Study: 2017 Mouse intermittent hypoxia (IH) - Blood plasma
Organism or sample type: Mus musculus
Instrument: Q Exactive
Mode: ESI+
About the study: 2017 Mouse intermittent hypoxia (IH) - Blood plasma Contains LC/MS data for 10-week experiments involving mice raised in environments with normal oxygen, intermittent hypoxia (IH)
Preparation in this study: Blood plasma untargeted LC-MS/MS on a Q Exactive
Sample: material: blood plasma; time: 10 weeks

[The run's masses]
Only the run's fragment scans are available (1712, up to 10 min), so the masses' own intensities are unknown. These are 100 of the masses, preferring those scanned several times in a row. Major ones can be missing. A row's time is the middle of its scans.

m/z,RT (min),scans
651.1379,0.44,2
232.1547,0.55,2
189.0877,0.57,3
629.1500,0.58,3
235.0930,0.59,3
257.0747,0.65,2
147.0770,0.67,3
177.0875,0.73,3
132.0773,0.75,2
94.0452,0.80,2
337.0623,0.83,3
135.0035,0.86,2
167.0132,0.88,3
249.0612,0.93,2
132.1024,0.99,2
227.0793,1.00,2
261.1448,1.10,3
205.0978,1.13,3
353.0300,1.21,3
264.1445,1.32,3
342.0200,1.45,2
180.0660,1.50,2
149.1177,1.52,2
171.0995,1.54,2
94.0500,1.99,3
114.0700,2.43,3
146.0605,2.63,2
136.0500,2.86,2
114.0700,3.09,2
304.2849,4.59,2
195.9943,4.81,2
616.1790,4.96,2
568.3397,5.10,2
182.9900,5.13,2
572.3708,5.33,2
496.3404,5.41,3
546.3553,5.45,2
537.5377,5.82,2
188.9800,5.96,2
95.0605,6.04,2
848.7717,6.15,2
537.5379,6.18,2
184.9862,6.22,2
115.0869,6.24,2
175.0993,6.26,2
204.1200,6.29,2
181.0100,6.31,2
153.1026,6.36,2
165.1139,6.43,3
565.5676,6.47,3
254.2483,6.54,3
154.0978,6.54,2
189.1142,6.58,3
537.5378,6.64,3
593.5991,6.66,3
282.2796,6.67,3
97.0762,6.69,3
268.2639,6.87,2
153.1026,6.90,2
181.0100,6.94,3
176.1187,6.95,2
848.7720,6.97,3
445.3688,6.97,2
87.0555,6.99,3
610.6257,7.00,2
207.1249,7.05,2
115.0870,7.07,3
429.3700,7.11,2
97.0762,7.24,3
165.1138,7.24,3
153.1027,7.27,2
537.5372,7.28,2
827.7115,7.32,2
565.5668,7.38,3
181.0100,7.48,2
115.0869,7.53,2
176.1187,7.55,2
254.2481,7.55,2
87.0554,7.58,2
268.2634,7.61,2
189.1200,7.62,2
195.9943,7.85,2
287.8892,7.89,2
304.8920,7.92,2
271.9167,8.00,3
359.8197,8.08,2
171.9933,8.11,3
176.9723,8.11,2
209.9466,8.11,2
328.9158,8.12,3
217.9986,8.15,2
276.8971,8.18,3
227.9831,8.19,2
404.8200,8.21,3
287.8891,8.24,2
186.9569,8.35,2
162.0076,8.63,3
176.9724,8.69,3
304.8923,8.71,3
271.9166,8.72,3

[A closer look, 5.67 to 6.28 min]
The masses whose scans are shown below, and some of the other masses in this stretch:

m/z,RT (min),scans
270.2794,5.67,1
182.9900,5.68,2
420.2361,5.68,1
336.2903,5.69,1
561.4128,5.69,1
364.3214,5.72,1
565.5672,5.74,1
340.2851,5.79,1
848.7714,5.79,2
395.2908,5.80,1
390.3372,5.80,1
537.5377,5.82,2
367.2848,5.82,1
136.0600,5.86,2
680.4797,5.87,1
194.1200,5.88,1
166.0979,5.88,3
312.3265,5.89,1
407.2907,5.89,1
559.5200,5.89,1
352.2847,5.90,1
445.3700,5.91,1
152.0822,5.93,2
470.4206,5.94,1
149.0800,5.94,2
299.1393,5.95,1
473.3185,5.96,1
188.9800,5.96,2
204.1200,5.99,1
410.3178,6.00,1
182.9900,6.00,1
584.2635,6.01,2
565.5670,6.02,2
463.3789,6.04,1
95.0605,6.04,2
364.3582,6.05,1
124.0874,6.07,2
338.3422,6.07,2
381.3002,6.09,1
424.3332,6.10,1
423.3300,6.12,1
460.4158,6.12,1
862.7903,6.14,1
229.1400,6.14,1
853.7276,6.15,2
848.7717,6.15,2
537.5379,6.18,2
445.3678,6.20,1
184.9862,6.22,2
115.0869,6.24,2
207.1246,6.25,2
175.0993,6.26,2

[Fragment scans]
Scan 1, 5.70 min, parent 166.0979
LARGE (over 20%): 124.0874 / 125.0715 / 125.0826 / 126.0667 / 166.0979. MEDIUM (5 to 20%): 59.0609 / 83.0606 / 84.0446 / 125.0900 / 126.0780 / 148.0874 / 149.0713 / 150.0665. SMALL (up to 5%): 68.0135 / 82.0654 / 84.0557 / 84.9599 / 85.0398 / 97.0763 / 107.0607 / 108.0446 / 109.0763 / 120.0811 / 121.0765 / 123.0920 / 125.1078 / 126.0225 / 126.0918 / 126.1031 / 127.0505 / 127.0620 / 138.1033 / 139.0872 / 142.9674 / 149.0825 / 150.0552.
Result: Composition C8H12N3O+; not identified further.
Fragment ions: 166.0979 precursor; 150.0665 C7H8N3O+ (CH4 lost); 149.0713 C8H9N2O+ (NH3 lost); 148.0874 C8H10N3+ (H2O lost); 126.0667 C5H8N3O+ (C3H4 lost); 125.0715 C6H9N2O+ (C2H3N lost); 124.0874 C6H10N3+ (C2H2O lost); 84.0446 C4H6NO+ (C4H6N2 lost); 83.0606 C4H7N2+ (C4H5NO lost); 59.0609 C2H7N2+ (C6H5NO lost)

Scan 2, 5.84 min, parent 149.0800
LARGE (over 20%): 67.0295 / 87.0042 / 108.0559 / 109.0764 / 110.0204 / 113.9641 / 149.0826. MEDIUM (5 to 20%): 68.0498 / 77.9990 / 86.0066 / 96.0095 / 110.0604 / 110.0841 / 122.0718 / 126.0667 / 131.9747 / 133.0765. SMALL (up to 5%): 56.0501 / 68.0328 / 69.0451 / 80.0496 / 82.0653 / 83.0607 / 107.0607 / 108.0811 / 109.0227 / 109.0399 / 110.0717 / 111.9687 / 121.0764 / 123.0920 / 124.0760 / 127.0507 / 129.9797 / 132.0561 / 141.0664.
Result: Small ions: 82.0653 C5H8N+, 68.0498 C4H6N+, 67.0295 C3H3N2+.

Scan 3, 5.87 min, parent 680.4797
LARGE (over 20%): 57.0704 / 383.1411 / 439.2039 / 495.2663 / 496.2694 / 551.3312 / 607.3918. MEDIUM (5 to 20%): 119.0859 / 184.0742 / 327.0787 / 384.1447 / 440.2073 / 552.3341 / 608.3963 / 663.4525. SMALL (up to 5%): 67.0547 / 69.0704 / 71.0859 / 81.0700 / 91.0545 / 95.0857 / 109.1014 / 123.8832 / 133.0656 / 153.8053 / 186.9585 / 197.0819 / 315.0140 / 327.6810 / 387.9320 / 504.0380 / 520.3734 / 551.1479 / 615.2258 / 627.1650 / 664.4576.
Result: [M+NH4]+ of C42H63O4P: Tris(2,4-di-tert-butylphenyl)phosphate, CC(C)(C)c1ccc(OP(=O)(Oc2ccc(C(C)(C)C)cc2C(C)(C)C)Oc2ccc(C(C)(C)C)cc2C(C)(C)C)c(C(C)(C)C)c1, or an isomer much like it. Likely class: Organic phosphoric acids and derivatives.
Fragment ions: 607.3918 C38H56O4P+ (C4H11N lost); 551.3312 C34H48O4P+ (C8H19N lost); 495.2663 C30H40O4P+ (C12H27N lost); 439.2039 C26H32O4P+; 383.1411 C22H24O4P+; 327.0787 C18H16O4P+; 184.0742 C5H15NO4P+; 119.0859 C9H11+; 95.0857 C7H11+; 57.0704 C4H9+
Possible structures for C42H63O4P [M+NH4]+ (probability): 42% Tris(2,4-di-tert-butylphenyl)phosphate, CC(C)(C)c1ccc(OP(=O)(Oc2ccc(C(C)(C)C)cc2C(C)(C)C)Oc2ccc(C(C)(C)C)cc2C(C)(C)C)c(C(C)(C)C)c1; 58% other

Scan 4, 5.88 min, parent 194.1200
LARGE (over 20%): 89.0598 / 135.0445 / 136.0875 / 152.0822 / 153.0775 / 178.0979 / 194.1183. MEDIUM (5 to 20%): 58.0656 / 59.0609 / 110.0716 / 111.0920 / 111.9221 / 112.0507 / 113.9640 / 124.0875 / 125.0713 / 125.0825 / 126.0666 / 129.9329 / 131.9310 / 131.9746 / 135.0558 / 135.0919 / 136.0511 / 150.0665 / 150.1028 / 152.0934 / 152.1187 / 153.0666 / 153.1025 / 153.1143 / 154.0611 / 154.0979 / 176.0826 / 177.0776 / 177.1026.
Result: Small ions: 89.0598 C4H9O2+, 58.0656 C3H8N+. Often a marker: 89.0598 (polyethylene glycol unit); isomers are possible.

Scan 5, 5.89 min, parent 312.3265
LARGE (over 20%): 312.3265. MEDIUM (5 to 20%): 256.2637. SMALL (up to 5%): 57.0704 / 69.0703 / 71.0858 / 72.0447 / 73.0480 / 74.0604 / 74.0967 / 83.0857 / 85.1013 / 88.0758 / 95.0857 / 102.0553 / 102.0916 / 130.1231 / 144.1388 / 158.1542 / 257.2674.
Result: Composition C20H42NO+; not identified further. Likely class: Fatty Acyls.
Fragment ions: 312.3265 precursor; 256.2637 C16H34NO+ (C4H8 lost); 158.1542 C9H20NO+ (C11H22 lost); 144.1388 C8H18NO+ (C12H24 lost); 130.1231 C7H16NO+ (C13H26 lost); 102.0916 C5H12NO+; 95.0857 C7H11+; 88.0758 C4H10NO+; 85.1013 C6H13+; 83.0857 C6H11+; 74.0967 C4H12N+; 74.0604 C3H8NO+; 72.0447 C3H6NO+; 71.0858 C5H11+; 69.0703 C5H9+; 57.0704 C4H9+

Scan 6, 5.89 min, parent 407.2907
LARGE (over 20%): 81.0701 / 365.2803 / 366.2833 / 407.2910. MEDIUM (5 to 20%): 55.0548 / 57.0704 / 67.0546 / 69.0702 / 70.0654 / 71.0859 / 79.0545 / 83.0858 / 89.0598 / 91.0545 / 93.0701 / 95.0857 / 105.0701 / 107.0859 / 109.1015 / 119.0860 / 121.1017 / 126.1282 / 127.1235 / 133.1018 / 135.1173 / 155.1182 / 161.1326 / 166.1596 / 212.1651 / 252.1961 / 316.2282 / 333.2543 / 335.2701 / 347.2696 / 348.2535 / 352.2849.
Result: Composition C23H39N2O4+; not identified further. This ion alone may not settle the call.
Fragment ions: 407.2910 precursor; 365.2803 C21H37N2O3+ (C2H2O lost); 352.2849 C21H38NO3+ (C2HNO lost); 348.2535 C21H34NO3+ (C2H5NO lost); 347.2696 C21H35N2O2+ (C2H4O2 lost); 335.2701 C20H35N2O2+ (C3H4O2 lost); 333.2543 C20H33N2O2+ (C3H6O2 lost); 316.2282 C20H30NO2+ (C3H9NO2 lost); 252.1961 C15H26NO2+ (C8H13NO2 lost); 212.1651 C12H22NO2+ (C11H17NO2 lost); 166.1596 C11H20N+; 161.1326 C12H17+; 155.1182 C8H15N2O+; 135.1173 C10H15+; 133.1018 C10H13+; 127.1235 C7H15N2+; 126.1282 C8H16N+; 121.1017 C9H13+; 119.0860 C9H11+; 109.1015 C8H13+; 107.0859 C8H11+; 105.0701 C8H9+; 95.0857 C7H11+; 93.0701 C7H9+; 91.0545 C7H7+; 83.0858 C6H11+; 81.0701 C6H9+; 79.0545 C6H7+; 71.0859 C5H11+; 70.0654 C4H8N+; 69.0702 C5H9+; 67.0546 C5H7+; 57.0704 C4H9+; 55.0548 C4H7+

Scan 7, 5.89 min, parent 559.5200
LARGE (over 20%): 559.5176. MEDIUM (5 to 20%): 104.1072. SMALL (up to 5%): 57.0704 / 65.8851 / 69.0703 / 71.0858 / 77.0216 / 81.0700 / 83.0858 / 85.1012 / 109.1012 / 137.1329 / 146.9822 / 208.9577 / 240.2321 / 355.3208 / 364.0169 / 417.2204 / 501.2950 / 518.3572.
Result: Tentatively N-[2-(hexadecanoylamino)ethyl]hexadecanamide, CCCCCCCCCCCCCCCC(=O)NCCNC(=O)CCCCCCCCCCCCCCC or a related isomer (C34H68N2O2, [M+Na]+). Likely class: Fatty Acyls. This ion alone may not settle the call.
Fragment ions: 559.5176 precursor; 240.2321 C15H30NO+; 137.1329 C10H17+; 109.1012 C8H13+; 104.1072 C5H14NO+; 85.1012 C6H13+; 83.0858 C6H11+; 81.0700 C6H9+; 71.0858 C5H11+; 69.0703 C5H9+; 57.0704 C4H9+

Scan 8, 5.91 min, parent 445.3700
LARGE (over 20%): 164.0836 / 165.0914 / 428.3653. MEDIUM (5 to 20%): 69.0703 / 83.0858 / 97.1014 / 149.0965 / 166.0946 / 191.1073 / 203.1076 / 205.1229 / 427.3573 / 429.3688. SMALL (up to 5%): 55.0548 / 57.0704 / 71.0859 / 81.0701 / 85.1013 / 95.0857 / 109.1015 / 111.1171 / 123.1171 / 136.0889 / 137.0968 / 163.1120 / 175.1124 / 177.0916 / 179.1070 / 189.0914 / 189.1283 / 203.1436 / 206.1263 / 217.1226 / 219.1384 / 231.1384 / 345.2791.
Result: Likely formula C29H48O3 ([M+H]+, ion C29H49O3+). Likely class: Prenol lipids.
Fragment ions: 428.3653 C29H48O2+•; 427.3573 C29H47O2+ (H2O lost); 205.1229 C13H17O2+; 203.1076 C13H15O2+; 191.1073 C12H15O2+; 177.0916 C11H13O2+; 165.0914 C10H13O2+; 164.0836 C10H12O2+•; 149.0965 C10H13O+; 97.1014 C7H13+; 83.0858 C6H11+; 69.0703 C5H9+; 57.0704 C4H9+
Possible structures for C29H48O3 [M+H]+ (probability): 17% Cc1c(C)c2c(c(C)c1O)CC(=O)C(C)(CCCC(C)CCCC(C)CCCC(C)C)O2; 6% Cc1c(C)c2c(c(C)c1O)CCC(C)(CCCC(C)CCCC(C)CCCC1(C)CO1)O2 (in silico); 77% other

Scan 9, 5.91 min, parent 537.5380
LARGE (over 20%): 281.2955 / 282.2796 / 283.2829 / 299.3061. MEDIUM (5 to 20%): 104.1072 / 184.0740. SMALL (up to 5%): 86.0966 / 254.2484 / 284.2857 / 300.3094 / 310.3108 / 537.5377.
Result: Elutes with scan 7, and together they fit one molecule, C34H68N2O2, as [M+Na]+ there and [M+H]+ here. Tentatively N-[2-(hexadecanoylamino)ethyl]hexadecanamide, CCCCCCCCCCCCCCCC(=O)NCCNC(=O)CCCCCCCCCCCCCCC or a related isomer (C34H68N2O2, [M+H]+).
Fragment ions: 537.5377 precursor; 299.3061 C18H39N2O+; 282.2796 C18H36NO+; 281.2955 C18H37N2+; 104.1072 C5H14NO+

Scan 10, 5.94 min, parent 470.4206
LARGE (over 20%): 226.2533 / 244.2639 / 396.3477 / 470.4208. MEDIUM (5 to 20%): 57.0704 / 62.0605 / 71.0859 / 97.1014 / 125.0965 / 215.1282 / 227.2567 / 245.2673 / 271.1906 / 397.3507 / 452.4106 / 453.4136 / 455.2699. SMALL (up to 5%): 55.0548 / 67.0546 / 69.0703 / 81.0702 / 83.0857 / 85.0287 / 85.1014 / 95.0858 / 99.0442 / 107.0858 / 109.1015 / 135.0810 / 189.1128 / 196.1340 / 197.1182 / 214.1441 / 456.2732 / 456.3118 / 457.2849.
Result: Likely formula C28H55NO4 ([M+H]+, ion C28H56NO4+). Likely class: Fatty Acyls.
Fragment ions: 470.4208 precursor; 452.4106 C28H54NO3+ (H2O lost); 396.3477 C24H46NO3+ (C4H10O lost); 271.1906 C15H27O4+ (C13H29N lost); 244.2639 C15H34NO+; 226.2533 C15H32N+; 215.1282 C11H19O4+; 214.1441 C11H20NO3+; 196.1340 C11H18NO2+; 189.1128 C9H17O4+; 125.0965 C8H13O+; 97.1014 C7H13+; 85.1014 C6H13+; 71.0859 C5H11+; 62.0605 C2H8NO+; 57.0704 C4H9+

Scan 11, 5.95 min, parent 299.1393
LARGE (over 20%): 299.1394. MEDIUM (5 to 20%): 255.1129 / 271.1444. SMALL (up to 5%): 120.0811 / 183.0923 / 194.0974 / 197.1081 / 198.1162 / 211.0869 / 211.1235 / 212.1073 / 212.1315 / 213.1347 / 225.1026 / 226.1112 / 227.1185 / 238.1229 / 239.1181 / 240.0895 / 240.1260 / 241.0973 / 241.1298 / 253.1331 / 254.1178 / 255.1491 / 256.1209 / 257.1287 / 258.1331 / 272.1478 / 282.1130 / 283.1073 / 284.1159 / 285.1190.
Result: Ion formula probably C17H19N2O3+.
Fragment ions: 299.1394 precursor; 284.1159 C16H16N2O3+•; 283.1073 C16H15N2O3+ (CH4 lost); 282.1130 C17H16NO3+ (NH3 lost); 271.1444 C16H19N2O2+ (CO lost); 257.1287 C15H17N2O2+ (C2H2O lost); 255.1491 C16H19N2O+ (CO2 lost); 255.1129 C15H15N2O2+ (C2H4O lost); 254.1178 C16H16NO2+ (CH3NO lost); 253.1331 C16H17N2O+ (CH2O2 lost); 241.0973 C14H13N2O2+ (C3H6O lost); 240.1260 C15H16N2O+•; 239.1181 C15H15N2O+ (C2H4O2 lost); 238.1229 C16H16NO+ (CH3NO2 lost); 227.1185 C14H15N2O+ (C3H4O2 lost); 226.1112 C14H14N2O+•; 225.1026 C14H13N2O+ (C3H6O2 lost); 212.1315 C14H16N2+•; 212.1073 C14H14NO+ (C3H5NO2 lost); 211.1235 C14H15N2+ (C3H4O3 lost); 211.0869 C13H11N2O+ (C4H8O2 lost); 198.1162 C13H14N2+•; 197.1081 C13H13N2+ (C4H6O3 lost); 183.0923 C12H11N2+ (C5H8O3 lost); 120.0811 C8H10N+ (C9H9NO3 lost)

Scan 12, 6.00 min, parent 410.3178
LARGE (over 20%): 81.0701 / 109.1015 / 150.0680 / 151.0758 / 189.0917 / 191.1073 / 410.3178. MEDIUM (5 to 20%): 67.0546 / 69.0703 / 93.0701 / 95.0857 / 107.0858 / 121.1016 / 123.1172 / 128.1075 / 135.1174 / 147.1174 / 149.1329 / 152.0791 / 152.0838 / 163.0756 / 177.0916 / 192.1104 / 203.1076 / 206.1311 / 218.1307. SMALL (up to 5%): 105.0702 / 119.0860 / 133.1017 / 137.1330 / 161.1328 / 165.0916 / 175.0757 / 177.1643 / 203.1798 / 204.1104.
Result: Precursor ion composition C28H42O2+; no structure assigned.
Fragment ions: 410.3178 precursor; 206.1311 C13H18O2+•; 203.1798 C15H23+; 203.1076 C13H15O2+; 191.1073 C12H15O2+; 189.0917 C12H13O2+; 177.1643 C13H21+; 177.0916 C11H13O2+; 165.0916 C10H13O2+; 163.0756 C10H11O2+; 161.1328 C12H17+; 151.0758 C9H11O2+; 150.0680 C9H10O2+•; 149.1329 C11H17+; 147.1174 C11H15+; 137.1330 C10H17+; 135.1174 C10H15+; 133.1017 C10H13+; 123.1172 C9H15+; 121.1016 C9H13+; 119.0860 C9H11+; 109.1015 C8H13+; 107.0858 C8H11+; 105.0702 C8H9+; 95.0857 C7H11+; 93.0701 C7H9+; 81.0701 C6H9+; 69.0703 C5H9+; 67.0546 C5H7+

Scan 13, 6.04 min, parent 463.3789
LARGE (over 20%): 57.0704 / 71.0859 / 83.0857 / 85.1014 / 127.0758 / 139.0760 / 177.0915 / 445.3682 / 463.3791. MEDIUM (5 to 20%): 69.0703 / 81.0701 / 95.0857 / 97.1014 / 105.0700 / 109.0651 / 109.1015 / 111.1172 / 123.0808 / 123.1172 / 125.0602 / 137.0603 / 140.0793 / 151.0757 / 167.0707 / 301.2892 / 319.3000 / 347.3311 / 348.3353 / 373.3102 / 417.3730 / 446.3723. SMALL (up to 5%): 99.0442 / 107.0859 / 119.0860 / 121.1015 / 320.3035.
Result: Composition C29H51O4+; not identified further.
Fragment ions: 463.3791 precursor; 445.3682 C29H49O3+ (H2O lost); 417.3730 C28H49O2+ (CH2O2 lost); 373.3102 C25H41O2+ (C4H10O2 lost); 347.3311 C24H43O+ (C5H8O3 lost); 319.3000 C22H39O+ (C7H12O3 lost); 301.2892 C22H37+ (C7H14O4 lost); 177.0915 C11H13O2+; 167.0707 C9H11O3+; 151.0757 C9H11O2+; 139.0760 C8H11O2+; 137.0603 C8H9O2+; 127.0758 C7H11O2+; 125.0602 C7H9O2+; 123.1172 C9H15+; 123.0808 C8H11O+; 121.1015 C9H13+; 119.0860 C9H11+; 111.1172 C8H15+; 109.1015 C8H13+; 109.0651 C7H9O+; 107.0859 C8H11+; 105.0700 C8H9+; 99.0442 C5H7O2+; 97.1014 C7H13+; 95.0857 C7H11+; 85.1014 C6H13+; 83.0857 C6H11+; 81.0701 C6H9+; 71.0859 C5H11+; 69.0703 C5H9+; 57.0704 C4H9+

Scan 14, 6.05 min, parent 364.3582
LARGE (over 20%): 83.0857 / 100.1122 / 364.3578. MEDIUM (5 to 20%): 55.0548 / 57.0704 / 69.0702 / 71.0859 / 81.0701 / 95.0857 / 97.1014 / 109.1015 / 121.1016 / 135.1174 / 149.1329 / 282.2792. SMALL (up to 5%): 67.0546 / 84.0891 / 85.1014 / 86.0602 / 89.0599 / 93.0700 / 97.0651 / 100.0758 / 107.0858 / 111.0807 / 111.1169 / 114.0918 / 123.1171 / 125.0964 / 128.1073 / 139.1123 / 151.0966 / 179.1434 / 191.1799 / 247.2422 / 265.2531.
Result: Likely formula C24H45NO ([M+H]+, ion C24H46NO+).
Fragment ions: 364.3578 precursor; 282.2792 C18H36NO+ (C6H10 lost); 265.2531 C18H33O+ (C6H13N lost); 247.2422 C18H31+ (C6H15NO lost); 191.1799 C14H23+ (C10H23NO lost); 179.1434 C12H19O+ (C12H27N lost); 149.1329 C11H17+; 139.1123 C9H15O+; 135.1174 C10H15+; 128.1073 C7H14NO+; 125.0964 C8H13O+; 123.1171 C9H15+; 121.1016 C9H13+; 114.0918 C6H12NO+; 111.1169 C8H15+; 111.0807 C7H11O+; 109.1015 C8H13+; 107.0858 C8H11+; 100.1122 C6H14N+; 100.0758 C5H10NO+; 97.1014 C7H13+; 97.0651 C6H9O+; 95.0857 C7H11+; 93.0700 C7H9+; 86.0602 C4H8NO+; 85.1014 C6H13+; 83.0857 C6H11+; 81.0701 C6H9+; 71.0859 C5H11+; 69.0702 C5H9+; 67.0546 C5H7+; 57.0704 C4H9+; 55.0548 C4H7+

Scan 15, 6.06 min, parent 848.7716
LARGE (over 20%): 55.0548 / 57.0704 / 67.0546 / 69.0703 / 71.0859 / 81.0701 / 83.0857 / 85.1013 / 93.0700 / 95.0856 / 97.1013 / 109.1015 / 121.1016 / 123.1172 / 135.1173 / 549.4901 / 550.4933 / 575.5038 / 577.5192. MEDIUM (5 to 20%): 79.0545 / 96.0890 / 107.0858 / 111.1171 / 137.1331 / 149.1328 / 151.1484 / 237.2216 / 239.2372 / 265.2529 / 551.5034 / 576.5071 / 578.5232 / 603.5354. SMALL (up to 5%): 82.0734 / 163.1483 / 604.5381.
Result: Lipid: TG 50:2 (C53H98O6, [M+NH4]+).
Fragment ions: 603.5354 C39H71O4+; 577.5192 C37H69O4+; 575.5038 C37H67O4+; 551.5034 C35H67O4+; 549.4901 C35H65O4+; 265.2529 C18H33O+; 239.2372 C16H31O+; 237.2216 C16H29O+; 163.1483 C12H19+; 151.1484 C11H19+; 149.1328 C11H17+; 137.1331 C10H17+; 135.1173 C10H15+; 123.1172 C9H15+; 121.1016 C9H13+; 111.1171 C8H15+; 109.1015 C8H13+; 107.0858 C8H11+; 97.1013 C7H13+; 95.0856 C7H11+; 93.0700 C7H9+; 85.1013 C6H13+; 83.0857 C6H11+; 81.0701 C6H9+; 79.0545 C6H7+; 71.0859 C5H11+; 69.0703 C5H9+; 67.0546 C5H7+; 57.0704 C4H9+; 55.0548 C4H7+

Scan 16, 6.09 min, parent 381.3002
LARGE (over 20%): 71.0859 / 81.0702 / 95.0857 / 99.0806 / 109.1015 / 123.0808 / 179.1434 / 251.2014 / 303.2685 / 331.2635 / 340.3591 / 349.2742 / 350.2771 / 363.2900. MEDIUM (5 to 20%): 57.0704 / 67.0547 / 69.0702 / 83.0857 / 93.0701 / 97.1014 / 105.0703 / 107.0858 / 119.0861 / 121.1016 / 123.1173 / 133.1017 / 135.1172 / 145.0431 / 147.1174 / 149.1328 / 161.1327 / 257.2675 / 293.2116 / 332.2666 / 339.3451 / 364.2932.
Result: Composition C23H41O4+; not identified further.
Fragment ions: 363.2900 C23H39O3+ (H2O lost); 349.2742 C22H37O3+ (CH4O lost); 331.2635 C22H35O2+; 303.2685 C21H35O+ (C2H6O3 lost); 293.2116 C18H29O3+ (C5H12O lost); 251.2014 C16H27O2+ (C7H14O2 lost); 179.1434 C12H19O+; 161.1327 C12H17+; 149.1328 C11H17+; 147.1174 C11H15+; 135.1172 C10H15+; 133.1017 C10H13+; 123.1173 C9H15+; 123.0808 C8H11O+; 121.1016 C9H13+; 119.0861 C9H11+; 109.1015 C8H13+; 107.0858 C8H11+; 105.0703 C8H9+; 99.0806 C6H11O+; 97.1014 C7H13+; 95.0857 C7H11+; 93.0701 C7H9+; 83.0857 C6H11+; 81.0702 C6H9+; 71.0859 C5H11+; 69.0702 C5H9+; 67.0547 C5H7+; 57.0704 C4H9+

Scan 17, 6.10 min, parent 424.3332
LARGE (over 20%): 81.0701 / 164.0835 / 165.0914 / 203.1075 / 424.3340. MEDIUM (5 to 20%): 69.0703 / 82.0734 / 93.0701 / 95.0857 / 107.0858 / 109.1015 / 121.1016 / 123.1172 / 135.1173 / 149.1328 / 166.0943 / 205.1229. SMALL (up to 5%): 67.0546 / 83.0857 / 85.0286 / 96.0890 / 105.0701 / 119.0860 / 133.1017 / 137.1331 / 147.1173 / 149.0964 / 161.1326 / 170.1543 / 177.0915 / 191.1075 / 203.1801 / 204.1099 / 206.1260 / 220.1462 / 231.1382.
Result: Level 4: C29H44O2+.
Fragment ions: 424.3340 precursor; 205.1229 C13H17O2+; 203.1075 C13H15O2+; 165.0914 C10H13O2+; 164.0835 C10H12O2+•; 149.1328 C11H17+; 137.1331 C10H17+; 135.1173 C10H15+; 123.1172 C9H15+; 121.1016 C9H13+; 109.1015 C8H13+; 107.0858 C8H11+; 95.0857 C7H11+; 93.0701 C7H9+; 81.0701 C6H9+; 69.0703 C5H9+

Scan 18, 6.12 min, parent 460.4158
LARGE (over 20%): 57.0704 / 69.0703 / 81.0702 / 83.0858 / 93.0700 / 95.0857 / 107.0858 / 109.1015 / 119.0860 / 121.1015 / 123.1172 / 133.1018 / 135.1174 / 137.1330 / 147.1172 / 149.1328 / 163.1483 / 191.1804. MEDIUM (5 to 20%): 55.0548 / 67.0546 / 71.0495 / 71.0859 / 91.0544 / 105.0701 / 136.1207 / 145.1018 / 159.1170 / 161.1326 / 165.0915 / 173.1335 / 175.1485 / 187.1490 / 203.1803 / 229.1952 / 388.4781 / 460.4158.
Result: Likely formula C30H50O2 ([M+NH4]+, ion C30H54NO2+). Likely class: Prenol lipids.
Fragment ions: 460.4158 precursor; 229.1952 C17H25+; 203.1803 C15H23+; 191.1804 C14H23+; 187.1490 C14H19+; 175.1485 C13H19+; 173.1335 C13H17+; 165.0915 C10H13O2+; 163.1483 C12H19+; 161.1326 C12H17+; 159.1170 C12H15+; 149.1328 C11H17+; 147.1172 C11H15+; 145.1018 C11H13+; 137.1330 C10H17+; 135.1174 C10H15+; 133.1018 C10H13+; 123.1172 C9H15+; 121.1015 C9H13+; 119.0860 C9H11+; 109.1015 C8H13+; 107.0858 C8H11+; 105.0701 C8H9+; 95.0857 C7H11+; 93.0700 C7H9+; 91.0544 C7H7+; 83.0858 C6H11+; 81.0702 C6H9+; 71.0859 C5H11+; 71.0495 C4H7O+; 69.0703 C5H9+; 67.0546 C5H7+; 57.0704 C4H9+; 55.0548 C4H7+
Possible structures for C30H50O2 [M+NH4]+ (probability): 20% diepoxysqualene, CC(=CCCC=C(C)CCC=C(C)CCC1OC1(C)C)CCC=C(C)CCC1OC1(C)C; 3% CC(=CCCC=C(C)CCC1OC1(C)C)CCC=C(C)CCC=C(C)CCC1OC1(C)C; 77% other

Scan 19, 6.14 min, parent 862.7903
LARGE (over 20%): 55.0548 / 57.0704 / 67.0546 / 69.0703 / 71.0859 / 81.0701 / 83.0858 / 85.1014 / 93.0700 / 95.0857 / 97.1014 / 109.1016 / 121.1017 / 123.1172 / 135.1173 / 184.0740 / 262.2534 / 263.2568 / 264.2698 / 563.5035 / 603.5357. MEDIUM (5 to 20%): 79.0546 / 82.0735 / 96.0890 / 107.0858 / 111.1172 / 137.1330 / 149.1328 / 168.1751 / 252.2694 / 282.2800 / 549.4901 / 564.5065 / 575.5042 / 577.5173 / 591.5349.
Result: Composition C54H104NO6+; not identified further.
Fragment ions: 603.5357 C39H71O4+; 591.5349 C38H71O4+; 575.5042 C37H67O4+; 563.5035 C36H67O4+; 549.4901 C35H65O4+; 282.2800 C18H36NO+; 264.2698 C18H34N+; 262.2534 C18H32N+; 252.2694 C17H34N+; 168.1751 C11H22N+; 149.1328 C11H17+; 137.1330 C10H17+; 135.1173 C10H15+; 123.1172 C9H15+; 121.1017 C9H13+; 111.1172 C8H15+; 109.1016 C8H13+; 107.0858 C8H11+; 97.1014 C7H13+; 95.0857 C7H11+; 93.0700 C7H9+; 85.1014 C6H13+; 83.0858 C6H11+; 81.0701 C6H9+; 79.0546 C6H7+; 71.0859 C5H11+; 69.0703 C5H9+; 67.0546 C5H7+; 57.0704 C4H9+; 55.0548 C4H7+

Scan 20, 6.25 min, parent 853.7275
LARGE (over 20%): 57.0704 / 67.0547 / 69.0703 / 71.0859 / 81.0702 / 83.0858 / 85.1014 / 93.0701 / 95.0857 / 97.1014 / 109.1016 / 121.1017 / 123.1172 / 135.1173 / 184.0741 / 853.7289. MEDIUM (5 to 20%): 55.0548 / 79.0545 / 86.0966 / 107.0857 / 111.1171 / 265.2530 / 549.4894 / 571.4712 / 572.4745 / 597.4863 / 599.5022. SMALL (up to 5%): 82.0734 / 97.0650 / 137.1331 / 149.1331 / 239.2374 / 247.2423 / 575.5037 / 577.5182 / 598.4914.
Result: Small ions: 135.1173 C10H15+, 123.1172 C9H15+, 121.1017 C9H13+, 111.1171 C8H15+, 109.1016 C8H13+, 107.0857 C8H11+, 97.1014 C7H13+, 95.0857 C7H11+, 93.0701 C7H9+, 86.0966 C5H12N+, 85.1014 C6H13+, 83.0858 C6H11+, 81.0702 C6H9+, 79.0545 C6H7+, 71.0859 C5H11+, 69.0703 C5H9+, 67.0547 C5H7+, 57.0704 C4H9+, 55.0548 C4H7+.

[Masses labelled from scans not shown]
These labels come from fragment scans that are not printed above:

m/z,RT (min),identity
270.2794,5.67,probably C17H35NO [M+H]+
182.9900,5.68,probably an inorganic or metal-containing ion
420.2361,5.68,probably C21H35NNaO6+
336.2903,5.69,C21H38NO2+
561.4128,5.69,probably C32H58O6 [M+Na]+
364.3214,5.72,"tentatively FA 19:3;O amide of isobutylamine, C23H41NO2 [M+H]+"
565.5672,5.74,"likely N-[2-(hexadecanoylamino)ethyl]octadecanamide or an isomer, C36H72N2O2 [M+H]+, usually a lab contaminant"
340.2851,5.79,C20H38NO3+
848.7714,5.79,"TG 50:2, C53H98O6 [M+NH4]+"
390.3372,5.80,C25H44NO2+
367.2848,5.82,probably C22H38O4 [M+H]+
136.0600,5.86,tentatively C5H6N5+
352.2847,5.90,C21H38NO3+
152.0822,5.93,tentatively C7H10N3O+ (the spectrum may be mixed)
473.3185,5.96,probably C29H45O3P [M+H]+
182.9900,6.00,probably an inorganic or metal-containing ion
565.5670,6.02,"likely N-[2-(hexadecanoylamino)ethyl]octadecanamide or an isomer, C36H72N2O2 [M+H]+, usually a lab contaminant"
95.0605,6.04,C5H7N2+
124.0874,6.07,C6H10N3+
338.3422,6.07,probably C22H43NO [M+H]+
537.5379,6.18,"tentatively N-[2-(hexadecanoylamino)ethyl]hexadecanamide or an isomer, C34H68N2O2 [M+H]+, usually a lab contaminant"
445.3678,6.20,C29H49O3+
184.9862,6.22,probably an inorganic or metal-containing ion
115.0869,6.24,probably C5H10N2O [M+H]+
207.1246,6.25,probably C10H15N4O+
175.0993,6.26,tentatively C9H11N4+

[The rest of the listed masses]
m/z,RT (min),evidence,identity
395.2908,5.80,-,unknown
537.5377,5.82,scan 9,"tentatively N-[2-(hexadecanoylamino)ethyl]hexadecanamide or an isomer, C34H68N2O2 [M+H]+, usually a lab contaminant"
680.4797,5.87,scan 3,"Tris(2,4-di-tert-butylphenyl)phosphate or an isomer, C42H63O4P [M+NH4]+, usually a lab contaminant"
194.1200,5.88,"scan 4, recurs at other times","unknown (perhaps background, or a peak's tail)"
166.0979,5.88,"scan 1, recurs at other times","C8H12N3O+ (perhaps background, or a peak's tail)"
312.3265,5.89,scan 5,C20H42NO+
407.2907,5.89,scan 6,probably C23H39N2O4+
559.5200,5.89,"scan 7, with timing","probably [M+Na]+ of the molecule that gives 537.5377 (tentatively N-[2-(hexadecanoylamino)ethyl]hexadecanamide or an isomer), usually a lab contaminant"
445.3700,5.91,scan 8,probably C29H48O3 [M+H]+
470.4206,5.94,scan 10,probably C28H55NO4 [M+H]+
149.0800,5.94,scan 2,unknown
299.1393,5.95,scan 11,tentatively C17H19N2O3+
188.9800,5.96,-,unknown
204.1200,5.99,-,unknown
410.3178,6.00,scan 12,C28H42O2+
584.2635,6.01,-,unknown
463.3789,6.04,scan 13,C29H51O4+
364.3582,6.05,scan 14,probably C24H45NO [M+H]+
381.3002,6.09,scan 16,C23H41O4+
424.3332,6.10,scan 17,C29H44O2+
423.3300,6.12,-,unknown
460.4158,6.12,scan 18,probably C30H50O2 [M+NH4]+
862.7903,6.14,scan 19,C54H104NO6+
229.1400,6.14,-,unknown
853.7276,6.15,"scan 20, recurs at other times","unknown (perhaps background, or a peak's tail)"
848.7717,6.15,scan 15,"TG 50:2, C53H98O6 [M+NH4]+"

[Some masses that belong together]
- At 5.82 min, 2 masses probably come from one molecule, tentatively N-[2-(hexadecanoylamino)ethyl]hexadecanamide or an isomer (C34H68N2O2), usually a lab contaminant: 537.5377 [M+H]+ and 559.5200 [M+Na]+.